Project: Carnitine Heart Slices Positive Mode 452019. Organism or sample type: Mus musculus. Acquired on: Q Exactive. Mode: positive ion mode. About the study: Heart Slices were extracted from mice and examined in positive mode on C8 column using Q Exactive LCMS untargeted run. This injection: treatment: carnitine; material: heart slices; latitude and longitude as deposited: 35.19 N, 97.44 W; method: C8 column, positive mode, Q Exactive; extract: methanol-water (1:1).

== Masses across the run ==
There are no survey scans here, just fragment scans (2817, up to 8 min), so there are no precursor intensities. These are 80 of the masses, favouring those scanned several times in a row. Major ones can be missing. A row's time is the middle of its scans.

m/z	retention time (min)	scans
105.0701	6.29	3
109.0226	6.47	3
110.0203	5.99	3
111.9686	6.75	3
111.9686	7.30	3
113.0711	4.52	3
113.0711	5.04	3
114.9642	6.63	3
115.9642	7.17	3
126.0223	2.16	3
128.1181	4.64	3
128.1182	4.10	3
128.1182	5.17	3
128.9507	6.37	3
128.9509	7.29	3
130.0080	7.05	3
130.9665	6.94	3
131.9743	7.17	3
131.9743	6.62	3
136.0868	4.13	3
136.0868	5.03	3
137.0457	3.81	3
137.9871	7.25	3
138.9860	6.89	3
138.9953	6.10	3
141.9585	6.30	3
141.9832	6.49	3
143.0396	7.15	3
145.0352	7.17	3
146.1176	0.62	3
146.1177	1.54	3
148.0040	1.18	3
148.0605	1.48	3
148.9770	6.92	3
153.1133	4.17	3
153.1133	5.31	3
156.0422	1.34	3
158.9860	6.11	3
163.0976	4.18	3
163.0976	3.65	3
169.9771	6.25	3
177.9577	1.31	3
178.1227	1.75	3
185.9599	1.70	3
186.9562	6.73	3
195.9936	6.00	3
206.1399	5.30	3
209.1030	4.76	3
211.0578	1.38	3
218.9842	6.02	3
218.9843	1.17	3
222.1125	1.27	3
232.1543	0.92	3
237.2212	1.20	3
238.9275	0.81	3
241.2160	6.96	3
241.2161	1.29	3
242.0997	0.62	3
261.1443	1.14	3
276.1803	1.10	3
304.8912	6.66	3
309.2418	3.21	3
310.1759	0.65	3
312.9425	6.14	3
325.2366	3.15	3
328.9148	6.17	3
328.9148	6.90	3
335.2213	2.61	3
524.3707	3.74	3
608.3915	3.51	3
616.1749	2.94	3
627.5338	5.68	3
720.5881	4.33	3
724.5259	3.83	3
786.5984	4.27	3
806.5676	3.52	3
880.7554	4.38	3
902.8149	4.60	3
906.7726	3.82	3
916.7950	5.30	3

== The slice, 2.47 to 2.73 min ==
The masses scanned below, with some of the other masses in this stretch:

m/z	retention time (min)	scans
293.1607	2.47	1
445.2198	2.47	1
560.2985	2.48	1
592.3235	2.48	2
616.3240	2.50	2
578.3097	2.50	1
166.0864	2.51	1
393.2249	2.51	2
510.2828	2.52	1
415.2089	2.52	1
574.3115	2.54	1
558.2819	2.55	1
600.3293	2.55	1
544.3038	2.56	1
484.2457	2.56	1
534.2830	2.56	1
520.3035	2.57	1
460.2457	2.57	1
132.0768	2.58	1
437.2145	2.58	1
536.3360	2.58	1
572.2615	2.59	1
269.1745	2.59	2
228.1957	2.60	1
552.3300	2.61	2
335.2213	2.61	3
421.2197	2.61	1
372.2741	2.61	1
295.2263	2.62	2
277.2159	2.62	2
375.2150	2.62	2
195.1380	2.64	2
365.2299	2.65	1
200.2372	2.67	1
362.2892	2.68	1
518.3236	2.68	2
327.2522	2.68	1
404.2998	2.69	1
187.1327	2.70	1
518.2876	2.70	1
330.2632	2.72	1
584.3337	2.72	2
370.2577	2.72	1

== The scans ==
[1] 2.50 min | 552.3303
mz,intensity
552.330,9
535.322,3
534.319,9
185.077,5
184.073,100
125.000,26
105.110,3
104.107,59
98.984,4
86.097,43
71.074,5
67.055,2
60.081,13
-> Tentatively the lipid LPC 18:2;O2 (C26H50NO9P, [M+H]+).
Peaks: 60.081 = C3H10N+; 86.097 = C5H12N+; 98.984 = H4O4P+; 104.107 = C5H14NO+; 125.000 = C2H6O4P+; 184.073 = C5H15NO4P+; 534.319 = C26H49NO8P+ (loss of H2O); 552.330 = precursor

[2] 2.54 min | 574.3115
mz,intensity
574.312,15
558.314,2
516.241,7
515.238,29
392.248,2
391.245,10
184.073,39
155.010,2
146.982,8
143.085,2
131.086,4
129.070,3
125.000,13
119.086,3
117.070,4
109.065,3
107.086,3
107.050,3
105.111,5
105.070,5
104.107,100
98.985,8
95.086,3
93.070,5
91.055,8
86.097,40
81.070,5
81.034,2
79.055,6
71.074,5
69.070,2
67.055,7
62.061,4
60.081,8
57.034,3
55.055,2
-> Appears at about the same time as scan 1, and the two masses fit one molecule, C26H50NO9P, as [M+H]+ there and [M+Na]+ here. Without that clue: C28H49NO9P+; most likely C28H48NO9P as [M+H]+. No structure assigned. This scan alone may not settle the call.
Peaks: 60.081 = C3H10N+; 67.055 = C5H7+; 79.055 = C6H7+; 81.070 = C6H9+; 86.097 = C5H12N+; 91.055 = C7H7+; 93.070 = C7H9+; 98.985 = H4O4P+; 104.107 = C5H14NO+; 105.070 = C8H9+; 125.000 = C2H6O4P+; 131.086 = C10H11+; 184.073 = C5H15NO4P+; 574.312 = precursor

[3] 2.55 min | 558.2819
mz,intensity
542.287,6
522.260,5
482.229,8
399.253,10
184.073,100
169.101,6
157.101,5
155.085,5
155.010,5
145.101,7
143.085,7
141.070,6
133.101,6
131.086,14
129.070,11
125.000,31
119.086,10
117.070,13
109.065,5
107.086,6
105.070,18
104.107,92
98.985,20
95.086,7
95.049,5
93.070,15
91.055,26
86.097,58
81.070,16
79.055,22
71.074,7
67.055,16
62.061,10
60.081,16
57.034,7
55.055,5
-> Candidate ion formulas, none certain: C27H45NO9P+ 0.64. Top candidate: [M+H]+ of C27H44NO9P. Under C27H45NO9P+: peaks explained: 522.260 C27H41NO7P+, 184.073 C5H15NO4P+, 169.101 C13H13+, 157.101 C12H13+, 155.085 C12H11+, 155.010 C3H8O5P+, 145.101 C11H13+, 143.085 C11H11+, 141.070 C11H9+, 133.101 C10H13+, 131.086 C10H11+, 129.070 C10H9+, 125.000 C2H6O4P+, 119.086 C9H11+, 117.070 C9H9+, 109.065 C7H9O+, 107.086 C8H11+, 105.070 C8H9+, 104.107 C5H14NO+, 98.985 H4O4P+, 95.086 C7H11+, 95.049 C6H7O+, 93.070 C7H9+, 91.055 C7H7+, 86.097 C5H12N+, 81.070 C6H9+, 79.055 C6H7+, 67.055 C5H7+, 62.061 C2H8NO+, 60.081 C3H10N+, 57.034 C3H5O+, 55.055 C4H7+. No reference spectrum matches.

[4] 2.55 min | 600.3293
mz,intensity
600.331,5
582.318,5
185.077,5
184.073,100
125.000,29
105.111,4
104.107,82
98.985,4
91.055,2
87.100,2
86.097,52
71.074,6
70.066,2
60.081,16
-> C30H51NO9P+; most likely C30H50NO9P as [M+H]+. No structure assigned. Likely class: Glycerophospholipids.
Peaks: 60.081 = C3H10N+; 86.097 = C5H12N+; 104.107 = C5H14NO+; 125.000 = C2H6O4P+; 184.073 = C5H15NO4P+; 582.318 = C30H49NO8P+ (loss of H2O); 600.331 = precursor

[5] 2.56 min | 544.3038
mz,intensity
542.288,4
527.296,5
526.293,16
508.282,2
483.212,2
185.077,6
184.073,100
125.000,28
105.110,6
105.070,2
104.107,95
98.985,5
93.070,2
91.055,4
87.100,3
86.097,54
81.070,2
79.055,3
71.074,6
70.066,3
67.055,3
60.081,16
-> Candidate ion formulas, none certain: C27H47NO8P+ 0.89. Top candidate: [M+H]+ of C27H46NO8P. Under C27H47NO8P+: fragment formulas: 526.293 C27H45NO7P+, 184.073 C5H15NO4P+, 125.000 C2H6O4P+, 104.107 C5H14NO+, 98.985 H4O4P+, 91.055 C7H7+, 86.097 C5H12N+, 60.081 C3H10N+. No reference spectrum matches.

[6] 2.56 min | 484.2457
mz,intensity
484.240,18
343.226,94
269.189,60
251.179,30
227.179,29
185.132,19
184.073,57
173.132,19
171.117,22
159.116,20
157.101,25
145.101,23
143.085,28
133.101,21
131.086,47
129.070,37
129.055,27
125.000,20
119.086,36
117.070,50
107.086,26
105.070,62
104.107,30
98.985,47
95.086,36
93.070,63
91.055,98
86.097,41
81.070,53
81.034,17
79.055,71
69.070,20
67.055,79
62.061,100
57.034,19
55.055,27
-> Best ion formula, uncertain: C24H39NO7P+. This ion alone may not settle the call.
Peaks: 55.055 = C4H7+; 57.034 = C3H5O+; 62.061 = C2H8NO+; 67.055 = C5H7+; 69.070 = C5H9+; 79.055 = C6H7+; 81.034 = C5H5O+; 81.070 = C6H9+; 86.097 = C5H12N+; 91.055 = C7H7+; 93.070 = C7H9+; 95.086 = C7H11+; 98.985 = H4O4P+; 104.107 = C5H14NO+; 105.070 = C8H9+; 107.086 = C8H11+; 117.070 = C9H9+; 119.086 = C9H11+; 125.000 = C2H6O4P+; 129.055 = C6H9O3+; 129.070 = C10H9+; 131.086 = C10H11+; 133.101 = C10H13+; 143.085 = C11H11+; 145.101 = C11H13+; 157.101 = C12H13+; 159.116 = C12H15+; 171.117 = C13H15+; 173.132 = C13H17+; 184.073 = C5H15NO4P+; 185.132 = C14H17+; 227.179 = C17H23+

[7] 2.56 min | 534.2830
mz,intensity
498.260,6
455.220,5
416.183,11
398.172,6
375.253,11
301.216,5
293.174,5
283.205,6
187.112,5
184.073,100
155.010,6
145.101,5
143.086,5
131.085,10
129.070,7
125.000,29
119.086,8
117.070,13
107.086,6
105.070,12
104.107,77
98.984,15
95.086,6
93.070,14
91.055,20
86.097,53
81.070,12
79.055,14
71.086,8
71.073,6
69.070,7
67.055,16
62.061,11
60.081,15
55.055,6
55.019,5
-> Best ion formula, uncertain: C25H45NO9P+. This ion alone may not settle the call.
Peaks: 55.019 = C3H3O+; 55.055 = C4H7+; 60.081 = C3H10N+; 62.061 = C2H8NO+; 67.055 = C5H7+; 69.070 = C5H9+; 71.086 = C5H11+; 79.055 = C6H7+; 81.070 = C6H9+; 86.097 = C5H12N+; 91.055 = C7H7+; 93.070 = C7H9+; 95.086 = C7H11+; 98.984 = H4O4P+; 104.107 = C5H14NO+; 105.070 = C8H9+; 107.086 = C8H11+; 117.070 = C9H9+; 119.086 = C9H11+; 125.000 = C2H6O4P+; 129.070 = C10H9+; 131.085 = C10H11+; 143.086 = C11H11+; 145.101 = C11H13+; 155.010 = C3H8O5P+; 184.073 = C5H15NO4P+; 187.112 = C13H15O+; 283.205 = C13H32O4P+; 301.216 = C20H29O2+; 375.253 = C23H35O4+; 416.183 = C19H31NO7P+ (loss of C6H14O2); 455.220 = C23H36O7P+

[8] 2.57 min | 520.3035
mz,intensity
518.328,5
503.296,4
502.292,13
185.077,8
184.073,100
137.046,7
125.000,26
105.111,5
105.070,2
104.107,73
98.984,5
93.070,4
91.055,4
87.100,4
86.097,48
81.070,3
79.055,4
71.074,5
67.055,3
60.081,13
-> Tentatively the lipid LPC 17:3;O (C25H46NO8P, [M+H]+).
Peaks: 60.081 = C3H10N+; 86.097 = C5H12N+; 98.984 = H4O4P+; 104.107 = C5H14NO+; 125.000 = C2H6O4P+; 184.073 = C5H15NO4P+; 502.292 = C25H45NO7P+ (loss of H2O)

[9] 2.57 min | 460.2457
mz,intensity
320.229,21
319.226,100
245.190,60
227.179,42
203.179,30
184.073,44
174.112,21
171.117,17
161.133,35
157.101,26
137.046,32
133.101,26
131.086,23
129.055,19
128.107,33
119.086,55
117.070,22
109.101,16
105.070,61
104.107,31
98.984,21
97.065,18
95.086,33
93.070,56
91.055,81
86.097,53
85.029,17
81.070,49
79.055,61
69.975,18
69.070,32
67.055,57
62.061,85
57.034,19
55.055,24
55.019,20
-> Best ion formula, uncertain: C22H39NO7P+. Likely class: Glycerophospholipids.
Peaks: 55.019 = C3H3O+; 55.055 = C4H7+; 57.034 = C3H5O+; 62.061 = C2H8NO+; 67.055 = C5H7+; 69.070 = C5H9+; 79.055 = C6H7+; 81.070 = C6H9+; 85.029 = C4H5O2+; 86.097 = C5H12N+; 91.055 = C7H7+; 93.070 = C7H9+; 95.086 = C7H11+; 97.065 = C6H9O+; 98.984 = H4O4P+; 104.107 = C5H14NO+; 105.070 = C8H9+; 109.101 = C8H13+; 117.070 = C9H9+; 119.086 = C9H11+; 128.107 = C7H14NO+; 129.055 = C6H9O3+; 131.086 = C10H11+; 133.101 = C10H13+; 157.101 = C12H13+; 161.133 = C12H17+; 171.117 = C13H15+; 174.112 = C8H16NO3+; 184.073 = C5H15NO4P+; 203.179 = C15H23+; 227.179 = C17H23+; 245.190 = C17H25O+

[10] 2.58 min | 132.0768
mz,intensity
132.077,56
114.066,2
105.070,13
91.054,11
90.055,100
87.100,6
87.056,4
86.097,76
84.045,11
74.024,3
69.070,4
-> Tentatively Creatine, CN(CC(=O)O)C(=N)N or a related isomer (C4H9N3O2, [M+H]+).

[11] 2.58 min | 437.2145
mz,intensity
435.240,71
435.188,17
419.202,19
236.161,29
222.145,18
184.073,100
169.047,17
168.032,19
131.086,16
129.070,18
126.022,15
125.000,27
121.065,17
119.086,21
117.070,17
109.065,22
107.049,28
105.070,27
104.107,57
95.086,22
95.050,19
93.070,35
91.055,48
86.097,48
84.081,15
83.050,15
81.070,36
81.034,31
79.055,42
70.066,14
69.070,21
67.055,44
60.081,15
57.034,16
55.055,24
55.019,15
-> Small ions: 131.086 C10H11+, 129.070 C10H9+, 119.086 C9H11+, 117.070 C9H9+, 109.065 C7H9O+, 107.049 C7H7O+, 105.070 C8H9+, 104.107 C5H14NO+, 95.086 C7H11+, 95.050 C6H7O+, 93.070 C7H9+, 91.055 C7H7+, 86.097 C5H12N+, 84.081 C5H10N+, 83.050 C5H7O+, 81.070 C6H9+, 81.034 C5H5O+, 79.055 C6H7+, 70.066 C4H8N+, 69.070 C5H9+, 67.055 C5H7+, 60.081 C3H10N+, 57.034 C3H5O+, 55.055 C4H7+, 55.019 C3H3O+. Possible markers: 104.107 (choline), 91.055 (benzyl or tropylium). Formula: undetermined. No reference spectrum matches.

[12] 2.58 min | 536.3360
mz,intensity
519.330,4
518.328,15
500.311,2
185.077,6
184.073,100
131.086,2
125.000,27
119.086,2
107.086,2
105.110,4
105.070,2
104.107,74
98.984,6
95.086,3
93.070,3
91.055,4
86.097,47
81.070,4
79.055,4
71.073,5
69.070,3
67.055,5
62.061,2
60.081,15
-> C26H51NO8P+; most likely C26H50NO8P as [M+H]+. No structure assigned.
Peaks: 60.081 = C3H10N+; 67.055 = C5H7+; 79.055 = C6H7+; 81.070 = C6H9+; 86.097 = C5H12N+; 98.984 = H4O4P+; 104.107 = C5H14NO+; 125.000 = C2H6O4P+; 184.073 = C5H15NO4P+; 518.328 = C26H49NO7P+ (loss of H2O)

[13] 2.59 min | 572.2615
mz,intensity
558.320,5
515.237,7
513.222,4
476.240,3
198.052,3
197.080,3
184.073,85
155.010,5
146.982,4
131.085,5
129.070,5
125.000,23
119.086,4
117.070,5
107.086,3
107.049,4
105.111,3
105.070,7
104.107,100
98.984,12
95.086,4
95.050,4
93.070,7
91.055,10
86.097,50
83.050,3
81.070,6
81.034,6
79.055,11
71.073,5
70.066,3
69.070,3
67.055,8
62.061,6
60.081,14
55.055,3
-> Small ions: 105.070 C8H9+, 104.107 C5H14NO+, 93.070 C7H9+, 91.055 C7H7+, 86.097 C5H12N+, 81.070 C6H9+, 81.034 C5H5O+, 79.055 C6H7+, 67.055 C5H7+, 62.061 C2H8NO+, 60.081 C3H10N+. Possible markers: 104.107 (choline). Candidate ion formulas, none certain: C32H39NNaO7+ 0.16. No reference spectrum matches.

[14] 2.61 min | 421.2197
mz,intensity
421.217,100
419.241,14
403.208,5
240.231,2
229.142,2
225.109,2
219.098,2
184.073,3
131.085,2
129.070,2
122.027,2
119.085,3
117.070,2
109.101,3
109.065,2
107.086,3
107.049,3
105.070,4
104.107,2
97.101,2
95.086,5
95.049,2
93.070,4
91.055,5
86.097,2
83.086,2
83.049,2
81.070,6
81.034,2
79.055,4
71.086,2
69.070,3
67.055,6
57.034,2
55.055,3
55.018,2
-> Small ions: 131.085 C10H11+, 129.070 C10H9+, 119.085 C9H11+, 117.070 C9H9+, 109.101 C8H13+, 107.086 C8H11+, 105.070 C8H9+, 104.107 C5H14NO+, 97.101 C7H13+, 95.086 C7H11+, 93.070 C7H9+, 91.055 C7H7+, 86.097 C5H12N+, 83.086 C6H11+, 83.049 C5H7O+, 81.070 C6H9+, 81.034 C5H5O+, 79.055 C6H7+, 71.086 C5H11+, 69.070 C5H9+, 67.055 C5H7+, 57.034 C3H5O+, 55.055 C4H7+, 55.018 C3H3O+. Possible markers: 91.055 (benzyl or tropylium). Formula: undetermined. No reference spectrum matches.

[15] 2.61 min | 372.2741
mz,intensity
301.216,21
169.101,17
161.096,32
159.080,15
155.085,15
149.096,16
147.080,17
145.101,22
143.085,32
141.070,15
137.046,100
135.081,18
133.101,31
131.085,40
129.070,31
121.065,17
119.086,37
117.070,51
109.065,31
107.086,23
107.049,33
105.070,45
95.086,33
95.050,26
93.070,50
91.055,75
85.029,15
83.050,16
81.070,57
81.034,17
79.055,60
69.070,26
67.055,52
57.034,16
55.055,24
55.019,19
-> Composition C20H38NO5+; not identified further.
Ranked candidates for C20H34O5 [M+NH4]+: 0.23 alprostadil, CCCCCC(O)C=CC1C(O)CC(=O)C1CCCCCCC(=O)O; 0.05 Prostaglandin H1, CCCCCC(O)C=CC1C2CC(OO2)C1CCCCCCC(=O)O; 0.72 not listed
Peaks: 55.019 = C3H3O+; 55.055 = C4H7+; 57.034 = C3H5O+; 67.055 = C5H7+; 69.070 = C5H9+; 79.055 = C6H7+; 81.034 = C5H5O+; 81.070 = C6H9+; 83.050 = C5H7O+; 85.029 = C4H5O2+; 91.055 = C7H7+; 93.070 = C7H9+; 95.050 = C6H7O+; 95.086 = C7H11+; 105.070 = C8H9+; 107.049 = C7H7O+; 107.086 = C8H11+; 109.065 = C7H9O+; 117.070 = C9H9+; 119.086 = C9H11+; 121.065 = C8H9O+; 129.070 = C10H9+; 131.085 = C10H11+; 133.101 = C10H13+; 135.081 = C9H11O+; 137.046 = C4H9O5+; 141.070 = C11H9+; 143.085 = C11H11+; 145.101 = C11H13+; 147.080 = C10H11O+; 149.096 = C10H13O+; 155.085 = C12H11+; 159.080 = C11H11O+; 161.096 = C11H13O+; 169.101 = C13H13+; 301.216 = C20H29O2+

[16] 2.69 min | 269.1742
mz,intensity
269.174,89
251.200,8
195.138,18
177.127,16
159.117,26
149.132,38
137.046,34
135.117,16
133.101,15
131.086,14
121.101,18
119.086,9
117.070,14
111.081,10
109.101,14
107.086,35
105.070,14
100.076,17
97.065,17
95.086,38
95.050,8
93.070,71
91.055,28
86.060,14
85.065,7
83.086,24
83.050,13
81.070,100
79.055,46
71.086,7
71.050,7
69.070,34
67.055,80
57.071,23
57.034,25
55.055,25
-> Composition C15H25O4+; not identified further.
Peaks: 55.055 = C4H7+; 57.034 = C3H5O+; 57.071 = C4H9+; 67.055 = C5H7+; 69.070 = C5H9+; 71.050 = C4H7O+ (loss of C11H18O3); 71.086 = C5H11+ (loss of C10H14O4); 79.055 = C6H7+ (loss of C9H18O4); 81.070 = C6H9+ (loss of C9H16O4); 83.050 = C5H7O+ (loss of C10H18O3); 83.086 = C6H11+ (loss of C9H14O4); 85.065 = C5H9O+ (loss of C10H16O3); 91.055 = C7H7+ (loss of C8H18O4); 93.070 = C7H9+ (loss of C8H16O4); 95.050 = C6H7O+ (loss of C9H18O3); 95.086 = C7H11+ (loss of C8H14O4); 97.065 = C6H9O+ (loss of C9H16O3); 105.070 = C8H9+ (loss of C7H16O4); 107.086 = C8H11+ (loss of C7H14O4); 109.101 = C8H13+ (loss of C7H12O4); 111.081 = C7H11O+ (loss of C8H14O3); 117.070 = C9H9+; 119.086 = C9H11+ (loss of C6H14O4); 121.101 = C9H13+ (loss of C6H12O4); 131.086 = C10H11+; 133.101 = C10H13+ (loss of C5H12O4); 135.117 = C10H15+ (loss of C5H10O4); 149.132 = C11H17+ (loss of C4H8O4); 159.117 = C12H15+; 177.127 = C12H17O+ (loss of C3H8O3); 195.138 = C12H19O2+ (loss of C3H6O2); 269.174 = precursor

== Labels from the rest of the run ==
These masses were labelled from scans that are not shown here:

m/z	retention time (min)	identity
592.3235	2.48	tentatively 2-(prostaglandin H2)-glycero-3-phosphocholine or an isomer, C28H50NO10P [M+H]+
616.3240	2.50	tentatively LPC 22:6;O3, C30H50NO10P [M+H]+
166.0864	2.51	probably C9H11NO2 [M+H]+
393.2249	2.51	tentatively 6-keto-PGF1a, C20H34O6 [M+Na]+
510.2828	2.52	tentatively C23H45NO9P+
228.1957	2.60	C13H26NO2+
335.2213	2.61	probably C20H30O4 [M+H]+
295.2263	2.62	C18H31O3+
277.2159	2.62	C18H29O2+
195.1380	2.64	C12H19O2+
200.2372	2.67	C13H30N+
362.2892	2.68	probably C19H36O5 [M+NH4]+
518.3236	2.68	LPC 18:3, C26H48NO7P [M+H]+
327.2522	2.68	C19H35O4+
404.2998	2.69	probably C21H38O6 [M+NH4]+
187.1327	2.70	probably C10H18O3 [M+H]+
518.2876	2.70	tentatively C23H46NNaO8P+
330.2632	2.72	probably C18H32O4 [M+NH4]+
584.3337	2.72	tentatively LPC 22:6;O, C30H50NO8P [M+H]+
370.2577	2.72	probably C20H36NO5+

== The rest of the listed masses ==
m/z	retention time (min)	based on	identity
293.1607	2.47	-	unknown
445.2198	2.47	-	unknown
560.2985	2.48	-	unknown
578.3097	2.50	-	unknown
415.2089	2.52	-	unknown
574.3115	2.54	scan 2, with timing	probably C28H48NO9P [M+H]+, though it may just be [M+Na]+ of the molecule that gives 552.3300 (tentatively LPC 18:2;O2)
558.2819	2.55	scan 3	unknown
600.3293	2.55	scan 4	probably C30H50NO9P [M+H]+
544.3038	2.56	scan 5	unknown
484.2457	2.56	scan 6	tentatively C24H39NO7P+
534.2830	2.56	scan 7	tentatively C25H45NO9P+
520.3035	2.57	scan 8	tentatively LPC 17:3;O, C25H46NO8P [M+H]+
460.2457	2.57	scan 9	tentatively C22H39NO7P+
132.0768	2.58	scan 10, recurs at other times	tentatively Creatine or an isomer, C4H9N3O2 [M+H]+ (perhaps background, or a peak's tail)
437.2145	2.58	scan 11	unknown
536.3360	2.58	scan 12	probably C26H50NO8P [M+H]+
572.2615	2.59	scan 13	unknown
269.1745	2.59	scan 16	C15H25O4+
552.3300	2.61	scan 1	tentatively LPC 18:2;O2, C26H50NO9P [M+H]+
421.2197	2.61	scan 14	unknown
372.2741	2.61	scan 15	C20H38NO5+
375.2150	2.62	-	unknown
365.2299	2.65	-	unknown